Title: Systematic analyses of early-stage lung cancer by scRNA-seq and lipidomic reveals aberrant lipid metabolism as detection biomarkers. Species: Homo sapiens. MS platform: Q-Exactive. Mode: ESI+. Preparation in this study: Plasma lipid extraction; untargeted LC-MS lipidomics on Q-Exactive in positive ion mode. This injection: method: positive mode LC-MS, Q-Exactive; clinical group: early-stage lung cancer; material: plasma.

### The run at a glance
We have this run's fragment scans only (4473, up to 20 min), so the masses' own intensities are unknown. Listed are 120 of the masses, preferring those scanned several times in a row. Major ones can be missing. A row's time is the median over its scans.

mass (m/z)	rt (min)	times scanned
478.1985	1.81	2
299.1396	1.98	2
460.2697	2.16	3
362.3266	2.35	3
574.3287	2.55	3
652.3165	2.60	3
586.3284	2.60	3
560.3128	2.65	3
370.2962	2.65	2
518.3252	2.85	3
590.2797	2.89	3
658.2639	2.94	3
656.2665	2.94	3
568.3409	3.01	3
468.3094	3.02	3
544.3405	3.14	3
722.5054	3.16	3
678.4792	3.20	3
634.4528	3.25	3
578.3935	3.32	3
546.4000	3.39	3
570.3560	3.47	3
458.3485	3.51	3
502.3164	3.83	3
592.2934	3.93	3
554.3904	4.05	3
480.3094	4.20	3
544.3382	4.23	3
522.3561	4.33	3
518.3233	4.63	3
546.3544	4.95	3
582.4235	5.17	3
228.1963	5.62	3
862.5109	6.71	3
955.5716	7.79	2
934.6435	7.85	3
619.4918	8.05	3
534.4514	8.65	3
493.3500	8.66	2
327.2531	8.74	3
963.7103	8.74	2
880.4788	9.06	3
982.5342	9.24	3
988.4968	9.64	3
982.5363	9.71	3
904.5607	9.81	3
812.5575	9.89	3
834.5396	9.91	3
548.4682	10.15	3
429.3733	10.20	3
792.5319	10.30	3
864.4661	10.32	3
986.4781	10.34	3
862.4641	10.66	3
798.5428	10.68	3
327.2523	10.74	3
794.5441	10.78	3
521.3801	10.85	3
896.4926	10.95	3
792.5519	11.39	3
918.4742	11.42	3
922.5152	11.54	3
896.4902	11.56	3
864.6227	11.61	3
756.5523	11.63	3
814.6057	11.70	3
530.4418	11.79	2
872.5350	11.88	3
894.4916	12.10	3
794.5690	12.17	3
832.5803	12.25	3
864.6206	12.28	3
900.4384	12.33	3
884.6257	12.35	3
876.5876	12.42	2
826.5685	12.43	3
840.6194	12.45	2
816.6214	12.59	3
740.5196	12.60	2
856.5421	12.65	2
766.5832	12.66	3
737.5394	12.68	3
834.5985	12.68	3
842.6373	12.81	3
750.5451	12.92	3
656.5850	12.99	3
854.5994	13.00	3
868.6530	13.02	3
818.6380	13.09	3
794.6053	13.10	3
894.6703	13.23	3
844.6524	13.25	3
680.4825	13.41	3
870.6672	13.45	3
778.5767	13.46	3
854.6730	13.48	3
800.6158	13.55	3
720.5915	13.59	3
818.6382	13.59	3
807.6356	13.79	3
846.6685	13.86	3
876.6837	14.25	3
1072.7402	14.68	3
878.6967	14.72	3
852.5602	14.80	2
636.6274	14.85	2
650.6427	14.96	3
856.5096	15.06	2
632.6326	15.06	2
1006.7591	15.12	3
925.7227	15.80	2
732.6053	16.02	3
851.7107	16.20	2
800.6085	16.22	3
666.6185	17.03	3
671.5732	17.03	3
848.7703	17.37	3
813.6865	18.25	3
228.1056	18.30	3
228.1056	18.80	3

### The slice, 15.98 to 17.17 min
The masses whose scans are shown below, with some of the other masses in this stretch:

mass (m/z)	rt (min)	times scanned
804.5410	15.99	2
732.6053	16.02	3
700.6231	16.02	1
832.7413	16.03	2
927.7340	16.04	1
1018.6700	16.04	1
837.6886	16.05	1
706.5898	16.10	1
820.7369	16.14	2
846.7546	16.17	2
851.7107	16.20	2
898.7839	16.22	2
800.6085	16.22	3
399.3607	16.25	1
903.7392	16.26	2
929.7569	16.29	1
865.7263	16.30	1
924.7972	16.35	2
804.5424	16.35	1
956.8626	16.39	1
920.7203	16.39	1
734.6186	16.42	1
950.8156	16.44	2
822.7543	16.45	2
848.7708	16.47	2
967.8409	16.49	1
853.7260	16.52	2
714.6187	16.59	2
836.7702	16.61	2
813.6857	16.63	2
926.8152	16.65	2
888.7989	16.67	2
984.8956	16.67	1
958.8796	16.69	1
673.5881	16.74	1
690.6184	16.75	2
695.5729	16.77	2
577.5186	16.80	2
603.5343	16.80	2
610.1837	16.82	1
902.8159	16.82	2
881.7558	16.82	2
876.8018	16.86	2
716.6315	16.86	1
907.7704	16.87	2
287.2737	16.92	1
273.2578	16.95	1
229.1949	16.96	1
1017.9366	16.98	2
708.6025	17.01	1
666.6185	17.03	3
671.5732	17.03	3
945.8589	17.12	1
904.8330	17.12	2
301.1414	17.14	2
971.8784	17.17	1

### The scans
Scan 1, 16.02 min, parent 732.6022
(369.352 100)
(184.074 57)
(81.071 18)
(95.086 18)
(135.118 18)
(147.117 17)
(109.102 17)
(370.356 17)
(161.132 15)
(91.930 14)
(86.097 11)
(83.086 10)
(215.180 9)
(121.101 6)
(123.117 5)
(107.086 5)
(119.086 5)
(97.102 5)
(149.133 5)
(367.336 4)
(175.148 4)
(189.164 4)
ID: Fragments with one fitting formula: 135.118 C10H15+, 123.117 C9H15+, 121.101 C9H13+, 119.086 C9H11+, 109.102 C8H13+, 107.086 C8H11+, 95.086 C7H11+, 86.097 C5H12N+, 83.086 C6H11+, 81.071 C6H9+. Formula: undetermined. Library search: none.

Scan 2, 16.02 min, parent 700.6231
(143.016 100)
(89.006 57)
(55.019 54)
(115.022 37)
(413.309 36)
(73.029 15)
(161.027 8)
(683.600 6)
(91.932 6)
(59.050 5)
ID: Tentative composition C42H86NO4S+.
Annotated peaks:
  683.600 C42H83O4S+
  143.016 C6H7O2S+
  115.022 C5H7OS+
  89.006 C3H5OS+
  73.029 C3H5O2+
  59.050 C3H7O+
  55.019 C3H3O+
Structure candidates for C42H82O4S [M+NH4]+, most likely first:
  CC(C)CCCCCCCCCCCCCCCOC(=O)CCSCCC(=O)OCCCCCCCCCCCCCCCC(C)C: 0.20
  octadecyl 3-(3-octadecoxy-3-oxopropyl)sulfanylpropanoate, CCCCCCCCCCCCCCCCCCOC(=O)CCSCCC(=O)OCCCCCCCCCCCCCCCCCC: 0.11
  CCCCCCCCC(CCCCCCCC)COC(=O)CCSCCC(=O)OCC(CCCCCCCC)CCCCCCCC: 0.07
  not listed: 0.62

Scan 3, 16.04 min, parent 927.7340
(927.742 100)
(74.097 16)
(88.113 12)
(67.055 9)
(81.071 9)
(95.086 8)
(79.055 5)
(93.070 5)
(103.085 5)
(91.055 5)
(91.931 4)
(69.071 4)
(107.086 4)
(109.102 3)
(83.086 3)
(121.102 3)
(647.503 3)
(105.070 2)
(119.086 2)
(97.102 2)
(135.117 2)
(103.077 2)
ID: Tentative composition C59H100NaO6+.
Annotated peaks:
  927.742 C59H100NaO6+ precursor
  135.117 C10H15+
  121.102 C9H13+
  119.086 C9H11+
  109.102 C8H13+
  107.086 C8H11+
  105.070 C8H9+
  103.077 C5H11O2+
  97.102 C7H13+
  95.086 C7H11+
  93.070 C7H9+
  91.055 C7H7+
  83.086 C6H11+
  81.071 C6H9+
  79.055 C6H7+
  69.071 C5H9+
  67.055 C5H7+

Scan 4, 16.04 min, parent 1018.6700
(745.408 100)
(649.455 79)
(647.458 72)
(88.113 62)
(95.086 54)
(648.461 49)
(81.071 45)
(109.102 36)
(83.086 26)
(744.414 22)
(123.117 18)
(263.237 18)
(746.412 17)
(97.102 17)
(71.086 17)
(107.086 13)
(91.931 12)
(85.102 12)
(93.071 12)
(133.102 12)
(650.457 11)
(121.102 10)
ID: Fragments with one fitting formula: 133.102 C10H13+, 123.117 C9H15+, 121.102 C9H13+, 109.102 C8H13+, 107.086 C8H11+, 97.102 C7H13+, 95.086 C7H11+, 93.071 C7H9+, 88.113 C5H14N+, 85.102 C6H13+, 83.086 C6H11+, 81.071 C6H9+, 71.086 C5H11+. Formula: undetermined. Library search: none.

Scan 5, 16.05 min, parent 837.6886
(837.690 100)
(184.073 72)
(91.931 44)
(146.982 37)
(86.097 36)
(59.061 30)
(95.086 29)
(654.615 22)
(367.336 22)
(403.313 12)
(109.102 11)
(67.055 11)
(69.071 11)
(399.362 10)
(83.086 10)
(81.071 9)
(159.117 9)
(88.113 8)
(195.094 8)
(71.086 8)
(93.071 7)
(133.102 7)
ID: Fragments with one fitting formula: 159.117 C12H15+, 133.102 C10H13+, 109.102 C8H13+, 95.086 C7H11+, 93.071 C7H9+, 88.113 C5H14N+, 86.097 C5H12N+, 83.086 C6H11+, 81.071 C6H9+, 71.086 C5H11+, 69.071 C5H9+, 67.055 C5H7+, 59.061 C2H7N2+. Formula: undetermined. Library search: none.

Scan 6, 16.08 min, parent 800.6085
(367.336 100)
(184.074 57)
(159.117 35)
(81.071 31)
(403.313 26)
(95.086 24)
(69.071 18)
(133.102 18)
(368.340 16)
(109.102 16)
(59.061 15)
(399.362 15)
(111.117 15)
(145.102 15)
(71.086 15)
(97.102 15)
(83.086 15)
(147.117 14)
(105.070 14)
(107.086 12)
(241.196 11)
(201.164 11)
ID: Fragments with one fitting formula: 159.117 C12H15+, 147.117 C11H15+, 145.102 C11H13+, 133.102 C10H13+, 111.117 C8H15+, 109.102 C8H13+, 107.086 C8H11+, 105.070 C8H9+, 97.102 C7H13+, 95.086 C7H11+, 83.086 C6H11+, 81.071 C6H9+, 71.086 C5H11+, 69.071 C5H9+, 59.061 C2H7N2+. Formula: undetermined. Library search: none.

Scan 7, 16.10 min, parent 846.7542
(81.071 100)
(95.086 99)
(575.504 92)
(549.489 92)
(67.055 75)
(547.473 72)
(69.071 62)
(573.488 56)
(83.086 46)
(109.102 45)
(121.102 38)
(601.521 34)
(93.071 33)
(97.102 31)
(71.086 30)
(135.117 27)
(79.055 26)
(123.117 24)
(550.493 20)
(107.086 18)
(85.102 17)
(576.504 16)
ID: triacylglycerol; TG 50:3; C53H96O6; [M+NH4]+.
Annotated peaks:
  601.521 C39H69O4+
  576.504 C36H66NO4+
  575.504 C37H67O4+
  573.488 C37H65O4+
  549.489 C35H65O4+
  547.473 C35H63O4+
  135.117 C10H15+
  123.117 C9H15+
  121.102 C9H13+
  109.102 C8H13+
  107.086 C8H11+
  97.102 C7H13+
  95.086 C7H11+
  93.071 C7H9+
  85.102 C6H13+
  83.086 C6H11+
  81.071 C6H9+
  79.055 C6H7+
  71.086 C5H11+
  69.071 C5H9+
  67.055 C5H7+

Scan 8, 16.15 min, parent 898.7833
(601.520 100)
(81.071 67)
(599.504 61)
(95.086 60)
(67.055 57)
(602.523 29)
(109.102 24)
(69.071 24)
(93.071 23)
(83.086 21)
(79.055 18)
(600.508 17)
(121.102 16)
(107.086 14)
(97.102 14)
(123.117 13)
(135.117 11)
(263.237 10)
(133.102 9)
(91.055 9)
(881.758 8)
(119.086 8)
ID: Lipid: TG 54:5 (C57H100O6, [M+NH4]+). Sum composition; the individual chains are not resolved.
Annotated peaks:
  881.758 C57H101O6+
  601.520 C39H69O4+
  599.504 C39H67O4+
  263.237 C18H31O+
  135.117 C10H15+
  133.102 C10H13+
  123.117 C9H15+
  121.102 C9H13+
  119.086 C9H11+
  109.102 C8H13+
  107.086 C8H11+
  97.102 C7H13+
  95.086 C7H11+
  93.071 C7H9+
  91.055 C7H7+
  83.086 C6H11+
  81.071 C6H9+
  79.055 C6H7+
  69.071 C5H9+
  67.055 C5H7+

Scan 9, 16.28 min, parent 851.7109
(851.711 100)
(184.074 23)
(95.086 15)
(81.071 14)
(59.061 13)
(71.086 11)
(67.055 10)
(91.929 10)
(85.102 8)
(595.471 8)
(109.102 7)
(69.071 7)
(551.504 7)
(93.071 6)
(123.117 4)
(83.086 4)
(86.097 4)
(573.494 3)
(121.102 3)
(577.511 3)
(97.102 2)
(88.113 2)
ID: Comes out with scan 7, and the two masses fit one molecule, C53H96O6, as [M+NH4]+ there and [M+Na]+ here. Going by this scan only: Fragments with one fitting formula: 123.117 C9H15+, 121.102 C9H13+, 109.102 C8H13+, 97.102 C7H13+, 95.086 C7H11+, 93.071 C7H9+, 88.113 C5H14N+, 86.097 C5H12N+, 85.102 C6H13+, 83.086 C6H11+, 81.071 C6H9+, 71.086 C5H11+, 69.071 C5H9+, 67.055 C5H7+, 59.061 C2H7N2+. Formula: undetermined. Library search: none.

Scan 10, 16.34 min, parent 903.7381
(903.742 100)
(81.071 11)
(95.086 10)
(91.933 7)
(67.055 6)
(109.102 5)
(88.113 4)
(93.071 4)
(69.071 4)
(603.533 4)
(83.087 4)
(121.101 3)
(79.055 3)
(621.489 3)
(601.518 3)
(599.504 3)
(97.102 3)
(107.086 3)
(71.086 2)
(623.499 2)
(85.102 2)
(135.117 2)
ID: Appears at about the same time as scan 8, and the two masses fit one molecule, C57H100O6, as [M+NH4]+ there and [M+Na]+ here. The ion is then C57H100NaO6+.
Annotated peaks:
  903.742 C57H100NaO6+ precursor
  603.533 C37H72NaO4+
  135.117 C10H15+
  121.101 C9H13+
  109.102 C8H13+
  107.086 C8H11+
  97.102 C7H13+
  95.086 C7H11+
  93.071 C7H9+
  85.102 C6H13+
  83.087 C6H11+
  81.071 C6H9+
  79.055 C6H7+
  71.086 C5H11+
  69.071 C5H9+
  67.055 C5H7+

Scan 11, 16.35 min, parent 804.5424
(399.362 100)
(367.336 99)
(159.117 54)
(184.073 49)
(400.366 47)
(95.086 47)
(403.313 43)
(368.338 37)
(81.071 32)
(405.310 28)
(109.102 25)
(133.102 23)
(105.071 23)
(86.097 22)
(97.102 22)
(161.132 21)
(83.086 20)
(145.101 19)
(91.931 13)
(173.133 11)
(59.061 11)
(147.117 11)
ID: Fragments with one fitting formula: 159.117 C12H15+, 147.117 C11H15+, 145.101 C11H13+, 133.102 C10H13+, 109.102 C8H13+, 105.071 C8H9+, 97.102 C7H13+, 95.086 C7H11+, 86.097 C5H12N+, 83.086 C6H11+, 81.071 C6H9+, 59.061 C2H7N2+. Formula: undetermined. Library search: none.

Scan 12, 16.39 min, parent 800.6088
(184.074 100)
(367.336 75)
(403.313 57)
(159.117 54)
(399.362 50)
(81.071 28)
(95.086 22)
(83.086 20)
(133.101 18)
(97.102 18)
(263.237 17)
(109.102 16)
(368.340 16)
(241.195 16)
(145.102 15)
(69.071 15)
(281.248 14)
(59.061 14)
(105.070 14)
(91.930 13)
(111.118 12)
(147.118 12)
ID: Fragments with one fitting formula: 159.117 C12H15+, 147.118 C11H15+, 145.102 C11H13+, 111.118 C8H15+, 109.102 C8H13+, 105.070 C8H9+, 97.102 C7H13+, 95.086 C7H11+, 83.086 C6H11+, 81.071 C6H9+, 69.071 C5H9+, 59.061 C2H7N2+. Formula: undetermined. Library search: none.

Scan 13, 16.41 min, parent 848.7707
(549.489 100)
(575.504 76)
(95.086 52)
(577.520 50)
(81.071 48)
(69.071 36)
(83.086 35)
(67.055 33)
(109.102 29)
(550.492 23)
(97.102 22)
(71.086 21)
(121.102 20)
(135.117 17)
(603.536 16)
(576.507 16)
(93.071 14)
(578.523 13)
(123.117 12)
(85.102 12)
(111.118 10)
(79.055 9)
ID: triacylglycerol; TG 50:2; C53H98O6; [M+NH4]+. Sum composition; the individual chains are not resolved.
Annotated peaks:
  603.536 C39H71O4+
  577.520 C37H69O4+
  575.504 C37H67O4+
  549.489 C35H65O4+
  135.117 C10H15+
  123.117 C9H15+
  121.102 C9H13+
  111.118 C8H15+
  109.102 C8H13+
  97.102 C7H13+
  95.086 C7H11+
  93.071 C7H9+
  85.102 C6H13+
  83.086 C6H11+
  81.071 C6H9+
  79.055 C6H7+
  71.086 C5H11+
  69.071 C5H9+
  67.055 C5H7+

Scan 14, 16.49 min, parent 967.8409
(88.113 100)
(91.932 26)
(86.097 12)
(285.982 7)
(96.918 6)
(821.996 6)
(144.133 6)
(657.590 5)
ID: Tentative composition C61H111N2O6+. This ion alone may not settle the call.
Annotated peaks:
  657.590 C43H77O4+
  88.113 C5H14N+
  86.097 C5H12N+

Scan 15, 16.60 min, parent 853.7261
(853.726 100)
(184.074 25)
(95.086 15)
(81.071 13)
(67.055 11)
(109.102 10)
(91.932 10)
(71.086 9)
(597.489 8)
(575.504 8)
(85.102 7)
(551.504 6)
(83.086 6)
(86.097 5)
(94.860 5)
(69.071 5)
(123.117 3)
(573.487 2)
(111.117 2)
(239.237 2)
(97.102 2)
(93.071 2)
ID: Comes out with scan 13, and the two masses fit one molecule, C53H98O6, as [M+NH4]+ there and [M+Na]+ here. From this scan alone: Fragments with one fitting formula: 123.117 C9H15+, 111.117 C8H15+, 109.102 C8H13+, 97.102 C7H13+, 95.086 C7H11+, 93.071 C7H9+, 86.097 C5H12N+, 85.102 C6H13+, 83.086 C6H11+, 81.071 C6H9+, 71.086 C5H11+, 69.071 C5H9+, 67.055 C5H7+. Formula: undetermined. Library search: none.

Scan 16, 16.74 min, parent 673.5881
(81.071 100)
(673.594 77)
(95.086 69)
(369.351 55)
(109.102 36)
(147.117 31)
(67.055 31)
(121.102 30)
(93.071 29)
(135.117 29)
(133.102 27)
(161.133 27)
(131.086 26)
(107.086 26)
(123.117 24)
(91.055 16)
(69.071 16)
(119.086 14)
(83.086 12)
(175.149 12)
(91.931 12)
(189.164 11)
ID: Likely the lipid CE 20:4 (C47H76O2, [M+H]+).
Annotated peaks:
  673.594 C47H77O2+ precursor
  369.351 C27H45+
  189.164 C14H21+
  175.149 C13H19+
  161.133 C12H17+
  147.117 C11H15+
  135.117 C10H15+
  133.102 C10H13+
  131.086 C10H11+
  123.117 C9H15+
  121.102 C9H13+
  119.086 C9H11+
  109.102 C8H13+
  107.086 C8H11+
  95.086 C7H11+
  93.071 C7H9+
  91.055 C7H7+
  83.086 C6H11+
  81.071 C6H9+
  69.071 C5H9+
  67.055 C5H7+

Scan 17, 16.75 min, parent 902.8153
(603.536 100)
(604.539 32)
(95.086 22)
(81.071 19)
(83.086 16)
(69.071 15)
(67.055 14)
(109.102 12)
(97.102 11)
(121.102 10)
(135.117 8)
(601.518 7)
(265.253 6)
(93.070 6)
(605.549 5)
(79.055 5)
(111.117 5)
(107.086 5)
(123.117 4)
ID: Lipid: TG 54:3 (C57H104O6, [M+NH4]+).
Annotated peaks:
  603.536 C39H71O4+
  601.518 C39H69O4+
  265.253 C18H33O+
  135.117 C10H15+
  123.117 C9H15+
  121.102 C9H13+
  111.117 C8H15+
  109.102 C8H13+
  107.086 C8H11+
  97.102 C7H13+
  95.086 C7H11+
  93.070 C7H9+
  83.086 C6H11+
  81.071 C6H9+
  79.055 C6H7+
  69.071 C5H9+
  67.055 C5H7+

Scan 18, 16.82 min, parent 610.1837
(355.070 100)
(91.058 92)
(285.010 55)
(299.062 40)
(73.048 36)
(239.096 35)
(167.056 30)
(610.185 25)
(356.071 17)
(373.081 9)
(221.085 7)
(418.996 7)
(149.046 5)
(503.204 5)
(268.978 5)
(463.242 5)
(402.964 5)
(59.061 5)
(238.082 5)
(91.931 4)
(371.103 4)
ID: Likely siloxane background ion.

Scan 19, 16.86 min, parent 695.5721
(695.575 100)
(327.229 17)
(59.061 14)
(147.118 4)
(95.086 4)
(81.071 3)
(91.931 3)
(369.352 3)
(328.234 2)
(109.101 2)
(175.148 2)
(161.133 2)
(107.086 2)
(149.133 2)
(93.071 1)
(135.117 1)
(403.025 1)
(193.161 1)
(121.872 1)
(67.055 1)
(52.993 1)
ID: Appears at about the same time as scan 16, and the two masses fit one molecule, C47H76O2, as [M+H]+ there and [M+Na]+ here. A weak lead: CE 20:4, C47H76O2, [M+Na]+.
Annotated peaks:
  695.575 C47H76NaO2+ precursor
  327.229 C20H32NaO2+
  193.161 C13H21O+
  175.148 C13H19+
  161.133 C12H17+
  149.133 C11H17+
  147.118 C11H15+
  135.117 C10H15+
  109.101 C8H13+
  107.086 C8H11+
  95.086 C7H11+
  93.071 C7H9+
  81.071 C6H9+
  67.055 C5H7+

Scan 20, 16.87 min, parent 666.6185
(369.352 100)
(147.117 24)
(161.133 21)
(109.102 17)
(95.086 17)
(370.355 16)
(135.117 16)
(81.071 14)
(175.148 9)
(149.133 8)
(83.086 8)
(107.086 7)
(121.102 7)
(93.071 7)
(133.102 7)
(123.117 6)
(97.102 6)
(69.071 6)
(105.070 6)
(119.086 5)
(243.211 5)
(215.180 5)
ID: Lipid: CE 18:2 (C45H76O2, [M+NH4]+).
Annotated peaks:
  369.352 C27H45+
  243.211 C18H27+
  215.180 C16H23+
  175.148 C13H19+
  161.133 C12H17+
  149.133 C11H17+
  147.117 C11H15+
  135.117 C10H15+
  133.102 C10H13+
  123.117 C9H15+
  121.102 C9H13+
  119.086 C9H11+
  109.102 C8H13+
  107.086 C8H11+
  105.070 C8H9+
  97.102 C7H13+
  95.086 C7H11+
  93.071 C7H9+
  83.086 C6H11+
  81.071 C6H9+
  69.071 C5H9+

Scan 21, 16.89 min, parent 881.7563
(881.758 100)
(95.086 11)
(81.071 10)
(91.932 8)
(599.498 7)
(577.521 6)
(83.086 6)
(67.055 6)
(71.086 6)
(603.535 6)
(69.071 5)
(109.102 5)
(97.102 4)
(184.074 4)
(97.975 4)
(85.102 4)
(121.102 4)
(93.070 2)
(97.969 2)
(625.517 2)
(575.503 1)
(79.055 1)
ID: Fragments with one fitting formula: 121.102 C9H13+, 109.102 C8H13+, 97.102 C7H13+, 95.086 C7H11+, 93.070 C7H9+, 85.102 C6H13+, 83.086 C6H11+, 81.071 C6H9+, 79.055 C6H7+, 71.086 C5H11+, 69.071 C5H9+, 67.055 C5H7+. Formula: undetermined. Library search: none.

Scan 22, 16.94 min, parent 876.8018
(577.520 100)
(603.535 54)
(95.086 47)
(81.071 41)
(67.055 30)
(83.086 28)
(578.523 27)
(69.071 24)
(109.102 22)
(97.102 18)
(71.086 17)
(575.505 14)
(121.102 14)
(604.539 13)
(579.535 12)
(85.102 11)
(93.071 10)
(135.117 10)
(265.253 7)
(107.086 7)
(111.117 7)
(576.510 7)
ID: [M+NH4]+ of TG 52:2, C55H102O6 (rule-based lipid annotation). Sum composition; the individual chains are not resolved.
Annotated peaks:
  603.535 C39H71O4+
  579.535 C37H71O4+
  577.520 C37H69O4+
  575.505 C37H67O4+
  265.253 C18H33O+
  135.117 C10H15+
  121.102 C9H13+
  111.117 C8H15+
  109.102 C8H13+
  107.086 C8H11+
  97.102 C7H13+
  95.086 C7H11+
  93.071 C7H9+
  85.102 C6H13+
  83.086 C6H11+
  81.071 C6H9+
  71.086 C5H11+
  69.071 C5H9+
  67.055 C5H7+

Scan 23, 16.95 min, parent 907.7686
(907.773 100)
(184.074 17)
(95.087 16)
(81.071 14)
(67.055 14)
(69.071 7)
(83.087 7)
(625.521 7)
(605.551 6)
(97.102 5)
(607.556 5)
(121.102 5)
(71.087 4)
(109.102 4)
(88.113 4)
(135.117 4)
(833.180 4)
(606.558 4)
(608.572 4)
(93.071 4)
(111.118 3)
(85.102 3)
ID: This mass peaks at the same time as that of scan 17, and the two masses fit one molecule, C57H104O6, as [M+NH4]+ there and [M+Na]+ here. From this scan alone: Fragments with one fitting formula: 121.102 C9H13+, 111.118 C8H15+, 109.102 C8H13+, 97.102 C7H13+, 95.087 C7H11+, 93.071 C7H9+, 88.113 C5H14N+, 85.102 C6H13+, 83.087 C6H11+, 81.071 C6H9+, 71.087 C5H11+, 69.071 C5H9+, 67.055 C5H7+. Formula: undetermined. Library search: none.

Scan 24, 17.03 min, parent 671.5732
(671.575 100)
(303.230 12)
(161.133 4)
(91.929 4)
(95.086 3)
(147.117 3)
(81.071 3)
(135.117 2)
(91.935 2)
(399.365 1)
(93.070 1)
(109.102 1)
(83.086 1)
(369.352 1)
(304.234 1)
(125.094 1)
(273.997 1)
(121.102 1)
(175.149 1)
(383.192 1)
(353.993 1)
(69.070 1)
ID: Comes out with scan 20, and the two masses fit one molecule, C45H76O2, as [M+NH4]+ there and [M+Na]+ here. That would make the ion C45H76NaO2+.
Annotated peaks:
  671.575 C45H76NaO2+ precursor
  399.365 C28H47O+
  303.230 C18H32NaO2+
  175.149 C13H19+
  161.133 C12H17+
  147.117 C11H15+
  135.117 C10H15+
  125.094 C6H14NaO+
  121.102 C9H13+
  109.102 C8H13+
  95.086 C7H11+
  93.070 C7H9+
  83.086 C6H11+
  81.071 C6H9+
  69.070 C5H9+

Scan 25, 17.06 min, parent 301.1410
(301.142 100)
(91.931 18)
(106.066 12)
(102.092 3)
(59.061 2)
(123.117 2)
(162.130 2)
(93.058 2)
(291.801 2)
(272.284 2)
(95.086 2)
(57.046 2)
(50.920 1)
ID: Tentative composition C16H22NaO4+. A better scan would help confirm this.

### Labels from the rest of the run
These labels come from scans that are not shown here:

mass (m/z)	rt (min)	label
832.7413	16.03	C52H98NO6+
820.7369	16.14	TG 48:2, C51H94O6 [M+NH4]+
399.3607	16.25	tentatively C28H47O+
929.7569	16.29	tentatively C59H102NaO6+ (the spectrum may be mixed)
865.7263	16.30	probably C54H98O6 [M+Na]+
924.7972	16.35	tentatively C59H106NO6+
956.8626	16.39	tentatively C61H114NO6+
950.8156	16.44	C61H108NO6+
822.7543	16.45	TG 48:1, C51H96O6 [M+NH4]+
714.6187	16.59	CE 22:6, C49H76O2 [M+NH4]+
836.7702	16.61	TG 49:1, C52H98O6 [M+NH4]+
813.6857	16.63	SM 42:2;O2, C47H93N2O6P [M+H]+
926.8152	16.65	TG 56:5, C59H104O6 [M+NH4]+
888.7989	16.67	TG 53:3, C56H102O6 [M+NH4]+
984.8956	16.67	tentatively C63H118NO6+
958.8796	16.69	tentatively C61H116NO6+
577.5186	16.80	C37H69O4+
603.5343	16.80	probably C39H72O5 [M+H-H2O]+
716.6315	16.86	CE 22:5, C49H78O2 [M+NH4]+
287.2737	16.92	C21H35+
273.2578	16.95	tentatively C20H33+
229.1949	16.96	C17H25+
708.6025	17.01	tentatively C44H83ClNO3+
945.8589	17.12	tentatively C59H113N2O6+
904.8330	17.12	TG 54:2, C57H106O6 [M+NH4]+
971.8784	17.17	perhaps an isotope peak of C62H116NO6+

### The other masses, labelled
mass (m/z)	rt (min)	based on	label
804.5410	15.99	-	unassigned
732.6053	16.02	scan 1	unassigned
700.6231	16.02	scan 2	tentatively C42H86NO4S+
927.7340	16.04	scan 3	tentatively C59H100NaO6+
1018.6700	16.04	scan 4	unassigned
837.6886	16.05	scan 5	unassigned
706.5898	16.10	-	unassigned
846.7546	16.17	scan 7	TG 50:3, C53H96O6 [M+NH4]+
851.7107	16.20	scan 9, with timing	probably [M+Na]+ of the molecule that gives 846.7546 (TG 50:3)
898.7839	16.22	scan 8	TG 54:5, C57H100O6 [M+NH4]+
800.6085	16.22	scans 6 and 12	unassigned
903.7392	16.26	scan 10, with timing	probably [M+Na]+ of the molecule that gives 898.7839 (TG 54:5)
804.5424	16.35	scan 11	unassigned
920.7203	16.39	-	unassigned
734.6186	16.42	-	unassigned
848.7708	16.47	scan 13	TG 50:2, C53H98O6 [M+NH4]+
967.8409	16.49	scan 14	tentatively C61H111N2O6+
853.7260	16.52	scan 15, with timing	probably [M+Na]+ of the molecule that gives 848.7708 (TG 50:2)
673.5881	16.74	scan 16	likely CE 20:4, C47H76O2 [M+H]+
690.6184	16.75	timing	probably [M+NH4]+ of the molecule that gives 673.5881 (likely CE 20:4)
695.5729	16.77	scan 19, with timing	probably [M+Na]+ of the molecule that gives 673.5881 (likely CE 20:4)
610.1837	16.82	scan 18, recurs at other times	probably a siloxane background ion (perhaps background, or a peak's tail)
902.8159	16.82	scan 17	TG 54:3, C57H104O6 [M+NH4]+
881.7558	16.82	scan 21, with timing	probably [M+Na]+ of the molecule that gives 876.8018 (TG 52:2)
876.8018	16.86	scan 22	TG 52:2, C55H102O6 [M+NH4]+
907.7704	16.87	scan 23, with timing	probably [M+Na]+ of the molecule that gives 902.8159 (TG 54:3)
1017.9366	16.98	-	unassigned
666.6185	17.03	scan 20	CE 18:2, C45H76O2 [M+NH4]+
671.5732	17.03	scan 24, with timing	probably [M+Na]+ of the molecule that gives 666.6185 (CE 18:2)
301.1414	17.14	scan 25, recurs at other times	tentatively C16H22NaO4+ (perhaps background, or a peak's tail)

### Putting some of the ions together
- At 16.17 min, 2 masses probably come from one molecule, TG 50:3 (C53H96O6): 846.7546 [M+NH4]+ and 851.7107 [M+Na]+.
- At 16.22 min, 2 masses probably come from one molecule, TG 54:5 (C57H100O6): 898.7839 [M+NH4]+ and 903.7392 [M+Na]+.
- At 16.47 min, 2 masses probably come from one molecule, TG 50:2 (C53H98O6): 848.7708 [M+NH4]+ and 853.7260 [M+Na]+.
- At 16.74 min, 3 masses probably come from one molecule, likely CE 20:4 (C47H76O2): 673.5881 [M+H]+, 695.5729 [M+Na]+ and 690.6184 [M+NH4]+.
- At 16.82 min, 2 masses probably come from one molecule, TG 54:3 (C57H104O6): 902.8159 [M+NH4]+ and 907.7704 [M+Na]+.
- At 16.86 min, 2 masses probably come from one molecule, TG 52:2 (C55H102O6): 876.8018 [M+NH4]+ and 881.7558 [M+Na]+.
- At 17.03 min, 2 masses probably come from one molecule, CE 18:2 (C45H76O2): 666.6185 [M+NH4]+ and 671.5732 [M+Na]+.